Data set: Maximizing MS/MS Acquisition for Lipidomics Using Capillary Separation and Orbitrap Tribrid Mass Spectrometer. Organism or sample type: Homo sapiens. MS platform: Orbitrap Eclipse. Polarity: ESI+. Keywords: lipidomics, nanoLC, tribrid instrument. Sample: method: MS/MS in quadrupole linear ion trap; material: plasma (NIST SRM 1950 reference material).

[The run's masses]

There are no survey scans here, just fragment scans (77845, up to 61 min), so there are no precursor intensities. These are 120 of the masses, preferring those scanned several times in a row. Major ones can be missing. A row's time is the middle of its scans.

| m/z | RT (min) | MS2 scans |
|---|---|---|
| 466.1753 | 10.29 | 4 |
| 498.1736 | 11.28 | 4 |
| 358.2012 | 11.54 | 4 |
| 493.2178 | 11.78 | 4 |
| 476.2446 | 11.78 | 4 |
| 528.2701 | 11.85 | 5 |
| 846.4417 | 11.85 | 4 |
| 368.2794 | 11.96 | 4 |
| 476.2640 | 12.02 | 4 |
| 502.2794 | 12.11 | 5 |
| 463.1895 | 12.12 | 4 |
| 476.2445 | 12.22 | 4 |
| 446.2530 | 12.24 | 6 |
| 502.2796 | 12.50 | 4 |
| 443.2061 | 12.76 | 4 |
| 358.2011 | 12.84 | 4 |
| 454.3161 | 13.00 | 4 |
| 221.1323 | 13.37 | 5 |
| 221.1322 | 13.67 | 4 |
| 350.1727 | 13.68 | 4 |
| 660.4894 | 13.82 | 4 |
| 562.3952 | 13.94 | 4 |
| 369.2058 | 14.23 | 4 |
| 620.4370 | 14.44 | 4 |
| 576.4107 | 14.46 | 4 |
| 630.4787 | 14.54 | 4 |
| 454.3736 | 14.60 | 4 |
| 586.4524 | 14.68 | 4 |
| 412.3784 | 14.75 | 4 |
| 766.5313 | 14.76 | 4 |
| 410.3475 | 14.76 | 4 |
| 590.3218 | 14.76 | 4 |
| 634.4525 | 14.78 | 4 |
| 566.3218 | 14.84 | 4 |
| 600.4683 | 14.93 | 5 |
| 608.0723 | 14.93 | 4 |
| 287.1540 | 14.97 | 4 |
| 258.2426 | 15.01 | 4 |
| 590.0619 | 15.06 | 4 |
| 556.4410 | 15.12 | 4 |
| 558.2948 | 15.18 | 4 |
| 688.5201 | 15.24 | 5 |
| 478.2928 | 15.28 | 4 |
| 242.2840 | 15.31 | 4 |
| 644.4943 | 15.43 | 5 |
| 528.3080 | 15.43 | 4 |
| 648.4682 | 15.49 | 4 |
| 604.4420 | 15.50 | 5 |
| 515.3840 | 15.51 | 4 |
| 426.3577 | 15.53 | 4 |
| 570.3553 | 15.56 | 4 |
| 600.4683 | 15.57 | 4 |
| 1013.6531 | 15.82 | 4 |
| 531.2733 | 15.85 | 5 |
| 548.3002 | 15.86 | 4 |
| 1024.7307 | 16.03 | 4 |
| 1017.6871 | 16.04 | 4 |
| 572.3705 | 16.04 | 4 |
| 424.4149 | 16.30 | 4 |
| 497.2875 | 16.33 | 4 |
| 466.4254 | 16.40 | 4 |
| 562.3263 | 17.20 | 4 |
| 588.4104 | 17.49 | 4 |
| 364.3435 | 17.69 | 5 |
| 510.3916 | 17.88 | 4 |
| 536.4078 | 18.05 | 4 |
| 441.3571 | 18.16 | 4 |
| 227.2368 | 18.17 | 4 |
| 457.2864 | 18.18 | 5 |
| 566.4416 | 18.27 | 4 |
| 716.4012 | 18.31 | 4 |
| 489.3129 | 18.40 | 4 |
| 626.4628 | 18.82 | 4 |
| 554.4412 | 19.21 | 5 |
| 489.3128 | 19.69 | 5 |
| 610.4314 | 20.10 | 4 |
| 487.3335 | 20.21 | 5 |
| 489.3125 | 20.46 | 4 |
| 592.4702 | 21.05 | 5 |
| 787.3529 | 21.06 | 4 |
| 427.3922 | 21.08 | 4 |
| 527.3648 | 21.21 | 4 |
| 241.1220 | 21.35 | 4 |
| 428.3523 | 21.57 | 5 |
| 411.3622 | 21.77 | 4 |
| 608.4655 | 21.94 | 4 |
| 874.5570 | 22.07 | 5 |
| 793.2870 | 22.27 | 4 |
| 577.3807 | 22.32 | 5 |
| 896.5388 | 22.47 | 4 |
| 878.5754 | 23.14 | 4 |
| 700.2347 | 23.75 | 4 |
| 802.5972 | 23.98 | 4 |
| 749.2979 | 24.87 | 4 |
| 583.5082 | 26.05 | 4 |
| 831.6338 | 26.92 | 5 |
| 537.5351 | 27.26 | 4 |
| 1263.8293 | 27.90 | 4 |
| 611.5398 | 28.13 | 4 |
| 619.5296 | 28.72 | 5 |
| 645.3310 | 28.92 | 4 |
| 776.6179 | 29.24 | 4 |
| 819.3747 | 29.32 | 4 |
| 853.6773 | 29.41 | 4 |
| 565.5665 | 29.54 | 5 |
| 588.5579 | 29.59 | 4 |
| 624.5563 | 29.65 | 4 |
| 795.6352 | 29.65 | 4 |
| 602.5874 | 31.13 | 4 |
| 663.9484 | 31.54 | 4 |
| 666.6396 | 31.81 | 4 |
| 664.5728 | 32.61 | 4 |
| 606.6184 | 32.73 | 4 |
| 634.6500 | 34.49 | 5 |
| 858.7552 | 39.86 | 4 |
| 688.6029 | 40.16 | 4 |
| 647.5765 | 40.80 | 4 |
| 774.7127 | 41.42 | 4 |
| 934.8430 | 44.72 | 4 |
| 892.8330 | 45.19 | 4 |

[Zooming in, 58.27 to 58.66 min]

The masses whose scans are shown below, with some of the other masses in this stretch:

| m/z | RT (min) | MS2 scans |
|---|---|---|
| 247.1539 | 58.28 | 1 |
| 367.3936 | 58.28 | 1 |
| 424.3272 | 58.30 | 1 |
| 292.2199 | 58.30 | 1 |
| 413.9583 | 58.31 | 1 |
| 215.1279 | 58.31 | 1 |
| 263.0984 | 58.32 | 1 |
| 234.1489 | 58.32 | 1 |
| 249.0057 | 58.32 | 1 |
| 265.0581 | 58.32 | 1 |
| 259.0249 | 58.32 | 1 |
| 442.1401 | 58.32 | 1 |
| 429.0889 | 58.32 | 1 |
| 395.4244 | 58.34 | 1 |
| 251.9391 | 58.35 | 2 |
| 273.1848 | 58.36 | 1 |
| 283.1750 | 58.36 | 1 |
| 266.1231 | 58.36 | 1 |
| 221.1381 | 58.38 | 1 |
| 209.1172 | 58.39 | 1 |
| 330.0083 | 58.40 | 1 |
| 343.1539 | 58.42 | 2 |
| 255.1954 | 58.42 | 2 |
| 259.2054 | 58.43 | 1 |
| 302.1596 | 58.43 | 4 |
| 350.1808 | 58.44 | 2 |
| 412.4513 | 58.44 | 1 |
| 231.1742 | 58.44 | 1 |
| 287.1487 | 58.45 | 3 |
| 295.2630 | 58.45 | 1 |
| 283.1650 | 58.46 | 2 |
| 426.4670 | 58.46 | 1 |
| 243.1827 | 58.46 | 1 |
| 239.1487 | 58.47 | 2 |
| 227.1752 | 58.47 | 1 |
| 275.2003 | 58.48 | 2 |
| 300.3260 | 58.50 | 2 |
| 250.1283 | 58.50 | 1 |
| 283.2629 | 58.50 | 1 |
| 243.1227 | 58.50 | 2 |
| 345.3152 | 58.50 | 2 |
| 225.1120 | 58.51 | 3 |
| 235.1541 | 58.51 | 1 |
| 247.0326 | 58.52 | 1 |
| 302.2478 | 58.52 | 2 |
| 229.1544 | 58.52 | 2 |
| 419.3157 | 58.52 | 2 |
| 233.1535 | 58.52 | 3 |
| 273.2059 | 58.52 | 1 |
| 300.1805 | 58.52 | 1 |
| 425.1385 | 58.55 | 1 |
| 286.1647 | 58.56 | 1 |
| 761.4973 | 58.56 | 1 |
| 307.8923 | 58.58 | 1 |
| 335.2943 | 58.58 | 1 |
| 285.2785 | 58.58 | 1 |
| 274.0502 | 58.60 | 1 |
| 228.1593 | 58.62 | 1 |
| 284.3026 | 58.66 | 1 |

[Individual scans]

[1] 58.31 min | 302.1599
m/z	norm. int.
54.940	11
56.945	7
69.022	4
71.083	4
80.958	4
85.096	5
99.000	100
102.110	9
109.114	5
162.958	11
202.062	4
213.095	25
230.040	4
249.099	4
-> Composition C14H24NO6+; not identified further. A better scan would help confirm this. Some main peaks are unassigned, so the spectrum may be mixed.

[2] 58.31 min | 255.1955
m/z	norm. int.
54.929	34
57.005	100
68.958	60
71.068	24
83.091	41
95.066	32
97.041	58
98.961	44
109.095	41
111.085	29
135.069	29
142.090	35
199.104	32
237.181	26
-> Ion formula probably C15H27O3+. Some main peaks are unassigned, so the spectrum may be mixed.

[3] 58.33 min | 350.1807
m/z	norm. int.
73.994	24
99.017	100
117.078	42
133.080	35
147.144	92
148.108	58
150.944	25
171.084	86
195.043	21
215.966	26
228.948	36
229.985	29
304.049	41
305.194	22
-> Formula: undetermined. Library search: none.

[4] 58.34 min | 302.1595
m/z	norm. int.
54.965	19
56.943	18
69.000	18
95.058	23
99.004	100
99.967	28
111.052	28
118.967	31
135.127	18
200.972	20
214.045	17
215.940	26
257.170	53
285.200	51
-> Composition C14H24NO6+; not identified further. A better scan would help confirm this. Some main peaks are unassigned, so the spectrum may be mixed.

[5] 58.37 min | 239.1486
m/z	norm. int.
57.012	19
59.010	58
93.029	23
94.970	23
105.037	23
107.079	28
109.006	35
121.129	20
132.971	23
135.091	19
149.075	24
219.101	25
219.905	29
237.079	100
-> Formula: undetermined. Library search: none.

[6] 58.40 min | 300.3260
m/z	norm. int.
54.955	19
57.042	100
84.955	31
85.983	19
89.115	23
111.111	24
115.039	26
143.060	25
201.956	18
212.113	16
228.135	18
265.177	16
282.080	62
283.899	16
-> Formula: undetermined. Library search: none.

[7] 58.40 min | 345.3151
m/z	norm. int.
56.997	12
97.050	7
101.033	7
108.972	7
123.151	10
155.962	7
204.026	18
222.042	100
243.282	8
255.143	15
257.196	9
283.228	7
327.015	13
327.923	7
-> Formula: undetermined. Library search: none.

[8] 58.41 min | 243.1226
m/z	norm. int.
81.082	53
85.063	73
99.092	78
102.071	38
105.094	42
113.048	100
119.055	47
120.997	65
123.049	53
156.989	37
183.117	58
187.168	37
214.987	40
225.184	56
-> Ion formula probably C12H19O5+. Another ion of the same compound would help confirm this. Some main peaks are unassigned, so the spectrum may be mixed.

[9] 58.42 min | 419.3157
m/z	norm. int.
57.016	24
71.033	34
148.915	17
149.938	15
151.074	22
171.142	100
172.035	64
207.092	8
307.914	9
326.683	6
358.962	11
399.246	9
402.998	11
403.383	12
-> Ion formula probably C26H43O4+. Some main peaks are unassigned, so the spectrum may be mixed.

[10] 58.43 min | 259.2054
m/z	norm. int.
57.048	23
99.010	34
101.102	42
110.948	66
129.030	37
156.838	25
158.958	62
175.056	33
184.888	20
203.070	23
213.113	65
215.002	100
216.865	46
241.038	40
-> Formula: undetermined. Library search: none.

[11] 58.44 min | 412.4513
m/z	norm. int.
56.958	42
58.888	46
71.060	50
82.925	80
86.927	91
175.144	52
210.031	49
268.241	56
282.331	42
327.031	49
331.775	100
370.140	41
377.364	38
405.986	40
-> Formula: undetermined. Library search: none.

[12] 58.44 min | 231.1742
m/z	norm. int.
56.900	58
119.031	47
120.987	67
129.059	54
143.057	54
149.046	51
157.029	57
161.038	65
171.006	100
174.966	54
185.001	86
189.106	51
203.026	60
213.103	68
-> Ion formula probably C16H23O+. Another ion of the same compound would help confirm this.

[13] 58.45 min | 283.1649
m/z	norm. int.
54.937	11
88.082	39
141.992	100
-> Ion formula probably C14H23N2O4+. A better scan would help confirm this. Some main peaks are unassigned, so the spectrum may be mixed.

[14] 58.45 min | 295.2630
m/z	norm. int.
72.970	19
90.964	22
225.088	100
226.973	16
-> Reads as siloxane background ion. A better scan would help confirm this. (p = 0.93)

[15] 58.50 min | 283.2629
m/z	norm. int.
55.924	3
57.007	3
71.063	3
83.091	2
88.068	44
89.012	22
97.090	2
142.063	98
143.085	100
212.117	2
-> Ion formula probably C18H35O2+. Some main peaks are unassigned, so the spectrum may be mixed.

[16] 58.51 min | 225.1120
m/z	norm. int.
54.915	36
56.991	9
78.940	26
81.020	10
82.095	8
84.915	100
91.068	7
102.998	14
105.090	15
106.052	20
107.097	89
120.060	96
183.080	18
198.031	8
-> Composition C12H17O4+; not identified further. A better scan would help confirm this. Some main peaks are unassigned, so the spectrum may be mixed.

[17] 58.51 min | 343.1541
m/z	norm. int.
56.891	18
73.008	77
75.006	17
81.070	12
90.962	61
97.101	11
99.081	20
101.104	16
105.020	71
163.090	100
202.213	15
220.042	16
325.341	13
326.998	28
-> Mass differences fit C6H12O6 to 163.090. Formula: undetermined. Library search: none.

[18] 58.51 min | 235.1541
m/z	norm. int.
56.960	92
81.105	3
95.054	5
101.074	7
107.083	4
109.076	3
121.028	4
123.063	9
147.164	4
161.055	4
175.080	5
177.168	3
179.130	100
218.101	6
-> Composition C11H23O5+; not identified further. A better scan would help confirm this.

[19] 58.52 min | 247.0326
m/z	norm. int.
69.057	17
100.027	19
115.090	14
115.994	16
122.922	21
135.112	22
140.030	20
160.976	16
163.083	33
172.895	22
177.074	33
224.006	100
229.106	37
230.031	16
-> Formula: undetermined. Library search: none.

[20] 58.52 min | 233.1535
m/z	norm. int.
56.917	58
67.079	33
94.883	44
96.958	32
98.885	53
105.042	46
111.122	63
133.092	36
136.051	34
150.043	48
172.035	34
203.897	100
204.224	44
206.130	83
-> Ion formula probably C15H21O2+. Some main peaks are unassigned, so the spectrum may be mixed.

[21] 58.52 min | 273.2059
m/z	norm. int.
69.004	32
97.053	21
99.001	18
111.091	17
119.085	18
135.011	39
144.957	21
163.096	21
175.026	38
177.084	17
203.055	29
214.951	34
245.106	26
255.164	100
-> Formula: undetermined. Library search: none.

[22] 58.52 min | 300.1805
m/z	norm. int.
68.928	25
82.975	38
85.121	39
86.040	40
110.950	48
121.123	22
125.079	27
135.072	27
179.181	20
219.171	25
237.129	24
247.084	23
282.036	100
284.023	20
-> Ion formula probably C15H26NO5+. Some main peaks are unassigned, so the spectrum may be mixed.

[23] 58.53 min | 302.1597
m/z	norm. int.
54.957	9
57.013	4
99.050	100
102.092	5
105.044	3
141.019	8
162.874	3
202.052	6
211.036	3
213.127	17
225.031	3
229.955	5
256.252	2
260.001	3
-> Composition C14H24NO6+; not identified further. A better scan would help confirm this. Some main peaks are unassigned, so the spectrum may be mixed.

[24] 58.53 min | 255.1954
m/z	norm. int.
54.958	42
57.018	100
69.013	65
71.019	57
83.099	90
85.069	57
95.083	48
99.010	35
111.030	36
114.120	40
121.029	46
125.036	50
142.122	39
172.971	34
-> Composition C15H27O3+; not identified further. A better scan would help confirm this. Some main peaks are unassigned, so the spectrum may be mixed.

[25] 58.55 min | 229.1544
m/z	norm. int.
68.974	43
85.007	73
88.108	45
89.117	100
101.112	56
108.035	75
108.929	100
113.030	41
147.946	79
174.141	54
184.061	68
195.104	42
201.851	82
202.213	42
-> Ion formula probably C11H21N2O3+. A better scan would help confirm this. Some main peaks are unassigned, so the spectrum may be mixed.

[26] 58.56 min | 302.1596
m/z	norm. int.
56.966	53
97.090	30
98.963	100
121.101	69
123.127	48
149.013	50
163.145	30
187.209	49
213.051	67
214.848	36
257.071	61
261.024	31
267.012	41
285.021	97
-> Composition C14H24NO6+; not identified further. A better scan would help confirm this. Some main peaks are unassigned, so the spectrum may be mixed.

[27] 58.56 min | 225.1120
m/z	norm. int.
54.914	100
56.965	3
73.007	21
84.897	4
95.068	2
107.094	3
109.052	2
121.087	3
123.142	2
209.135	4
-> Composition C12H17O4+; not identified further. A better scan would help confirm this. Some main peaks are unassigned, so the spectrum may be mixed.

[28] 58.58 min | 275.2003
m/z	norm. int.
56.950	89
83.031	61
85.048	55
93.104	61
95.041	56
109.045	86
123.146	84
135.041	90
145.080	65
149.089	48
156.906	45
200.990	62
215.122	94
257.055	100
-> Formula: undetermined. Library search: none.

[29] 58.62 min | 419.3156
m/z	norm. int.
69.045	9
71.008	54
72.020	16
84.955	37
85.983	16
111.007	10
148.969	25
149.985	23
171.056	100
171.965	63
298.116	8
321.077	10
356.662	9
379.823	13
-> Formula: undetermined. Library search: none.

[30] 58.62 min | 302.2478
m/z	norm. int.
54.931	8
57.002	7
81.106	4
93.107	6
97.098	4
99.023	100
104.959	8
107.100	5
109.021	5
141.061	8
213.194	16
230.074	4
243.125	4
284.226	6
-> Ion formula probably C20H32NO+. (p = 0.67)

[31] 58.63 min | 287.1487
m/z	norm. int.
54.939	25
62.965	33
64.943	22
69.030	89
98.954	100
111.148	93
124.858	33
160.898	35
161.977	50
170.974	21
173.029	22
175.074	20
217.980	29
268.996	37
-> Ion formula probably C14H23O6+. This spectrum alone may not be enough to confirm it. Some main peaks are unassigned, so the spectrum may be mixed.

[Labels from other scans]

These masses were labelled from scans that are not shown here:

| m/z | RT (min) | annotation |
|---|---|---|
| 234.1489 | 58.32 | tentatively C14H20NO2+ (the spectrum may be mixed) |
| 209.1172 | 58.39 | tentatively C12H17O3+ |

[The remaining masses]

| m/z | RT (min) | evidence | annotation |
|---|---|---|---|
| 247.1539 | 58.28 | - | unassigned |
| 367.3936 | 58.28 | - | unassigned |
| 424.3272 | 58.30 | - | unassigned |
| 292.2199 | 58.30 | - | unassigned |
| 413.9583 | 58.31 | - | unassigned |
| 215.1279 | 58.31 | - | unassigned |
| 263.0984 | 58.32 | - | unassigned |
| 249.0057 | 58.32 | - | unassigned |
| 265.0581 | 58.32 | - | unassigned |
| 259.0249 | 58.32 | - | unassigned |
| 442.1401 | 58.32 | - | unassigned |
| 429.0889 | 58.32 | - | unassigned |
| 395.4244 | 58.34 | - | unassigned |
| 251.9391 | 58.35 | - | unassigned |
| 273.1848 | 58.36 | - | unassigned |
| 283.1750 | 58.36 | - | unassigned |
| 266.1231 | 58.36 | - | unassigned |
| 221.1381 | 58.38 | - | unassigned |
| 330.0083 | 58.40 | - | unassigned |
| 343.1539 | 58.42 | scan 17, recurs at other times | unassigned (perhaps background, or a peak's tail) |
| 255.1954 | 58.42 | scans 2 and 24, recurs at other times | tentatively C15H27O3+ (the spectrum may be mixed) (perhaps background, or a peak's tail) |
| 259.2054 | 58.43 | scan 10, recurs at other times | unassigned (perhaps background, or a peak's tail) |
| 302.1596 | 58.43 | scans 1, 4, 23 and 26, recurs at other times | probably C14H24NO6+ (the spectrum may be mixed) (perhaps background, or a peak's tail) |
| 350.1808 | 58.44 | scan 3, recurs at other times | unassigned (perhaps background, or a peak's tail) |
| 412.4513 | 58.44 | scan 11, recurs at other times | unassigned (perhaps background, or a peak's tail) |
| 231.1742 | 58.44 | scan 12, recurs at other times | tentatively C16H23O+ (perhaps background, or a peak's tail) |
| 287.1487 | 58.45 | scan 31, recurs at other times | tentatively C14H23O6+ (the spectrum may be mixed) (perhaps background, or a peak's tail) |
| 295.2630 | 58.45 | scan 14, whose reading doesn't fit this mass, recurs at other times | unassigned (perhaps background, or a peak's tail) |
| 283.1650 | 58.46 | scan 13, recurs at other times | tentatively C14H23N2O4+ (the spectrum may be mixed) (perhaps background, or a peak's tail) |
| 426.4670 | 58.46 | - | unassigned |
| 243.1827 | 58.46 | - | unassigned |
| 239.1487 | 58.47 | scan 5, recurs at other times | unassigned (perhaps background, or a peak's tail) |
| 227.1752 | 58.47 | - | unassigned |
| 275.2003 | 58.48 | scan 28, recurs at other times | unassigned (perhaps background, or a peak's tail) |
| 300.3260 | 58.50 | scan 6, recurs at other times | unassigned (perhaps background, or a peak's tail) |
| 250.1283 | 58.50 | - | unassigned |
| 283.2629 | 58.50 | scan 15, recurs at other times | tentatively C18H35O2+ (the spectrum may be mixed) (perhaps background, or a peak's tail) |
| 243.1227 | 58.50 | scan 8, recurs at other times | tentatively C12H19O5+ (the spectrum may be mixed) (perhaps background, or a peak's tail) |
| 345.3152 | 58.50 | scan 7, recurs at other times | unassigned (perhaps background, or a peak's tail) |
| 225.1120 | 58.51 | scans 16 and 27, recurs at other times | probably C12H17O4+ (the spectrum may be mixed) (perhaps background, or a peak's tail) |
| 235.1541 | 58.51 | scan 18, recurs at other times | probably C11H23O5+ (perhaps background, or a peak's tail) |
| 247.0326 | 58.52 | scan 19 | unassigned |
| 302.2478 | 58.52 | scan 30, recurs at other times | tentatively C20H32NO+ (perhaps background, or a peak's tail) |
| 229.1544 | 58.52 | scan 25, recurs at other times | tentatively C11H21N2O3+ (the spectrum may be mixed) (perhaps background, or a peak's tail) |
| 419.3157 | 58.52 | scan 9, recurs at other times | tentatively C26H43O4+ (the spectrum may be mixed) (perhaps background, or a peak's tail) |
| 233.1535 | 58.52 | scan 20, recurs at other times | tentatively C15H21O2+ (the spectrum may be mixed) (perhaps background, or a peak's tail) |
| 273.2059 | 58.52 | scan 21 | unassigned |
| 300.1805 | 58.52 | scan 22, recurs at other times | tentatively C15H26NO5+ (the spectrum may be mixed) (perhaps background, or a peak's tail) |
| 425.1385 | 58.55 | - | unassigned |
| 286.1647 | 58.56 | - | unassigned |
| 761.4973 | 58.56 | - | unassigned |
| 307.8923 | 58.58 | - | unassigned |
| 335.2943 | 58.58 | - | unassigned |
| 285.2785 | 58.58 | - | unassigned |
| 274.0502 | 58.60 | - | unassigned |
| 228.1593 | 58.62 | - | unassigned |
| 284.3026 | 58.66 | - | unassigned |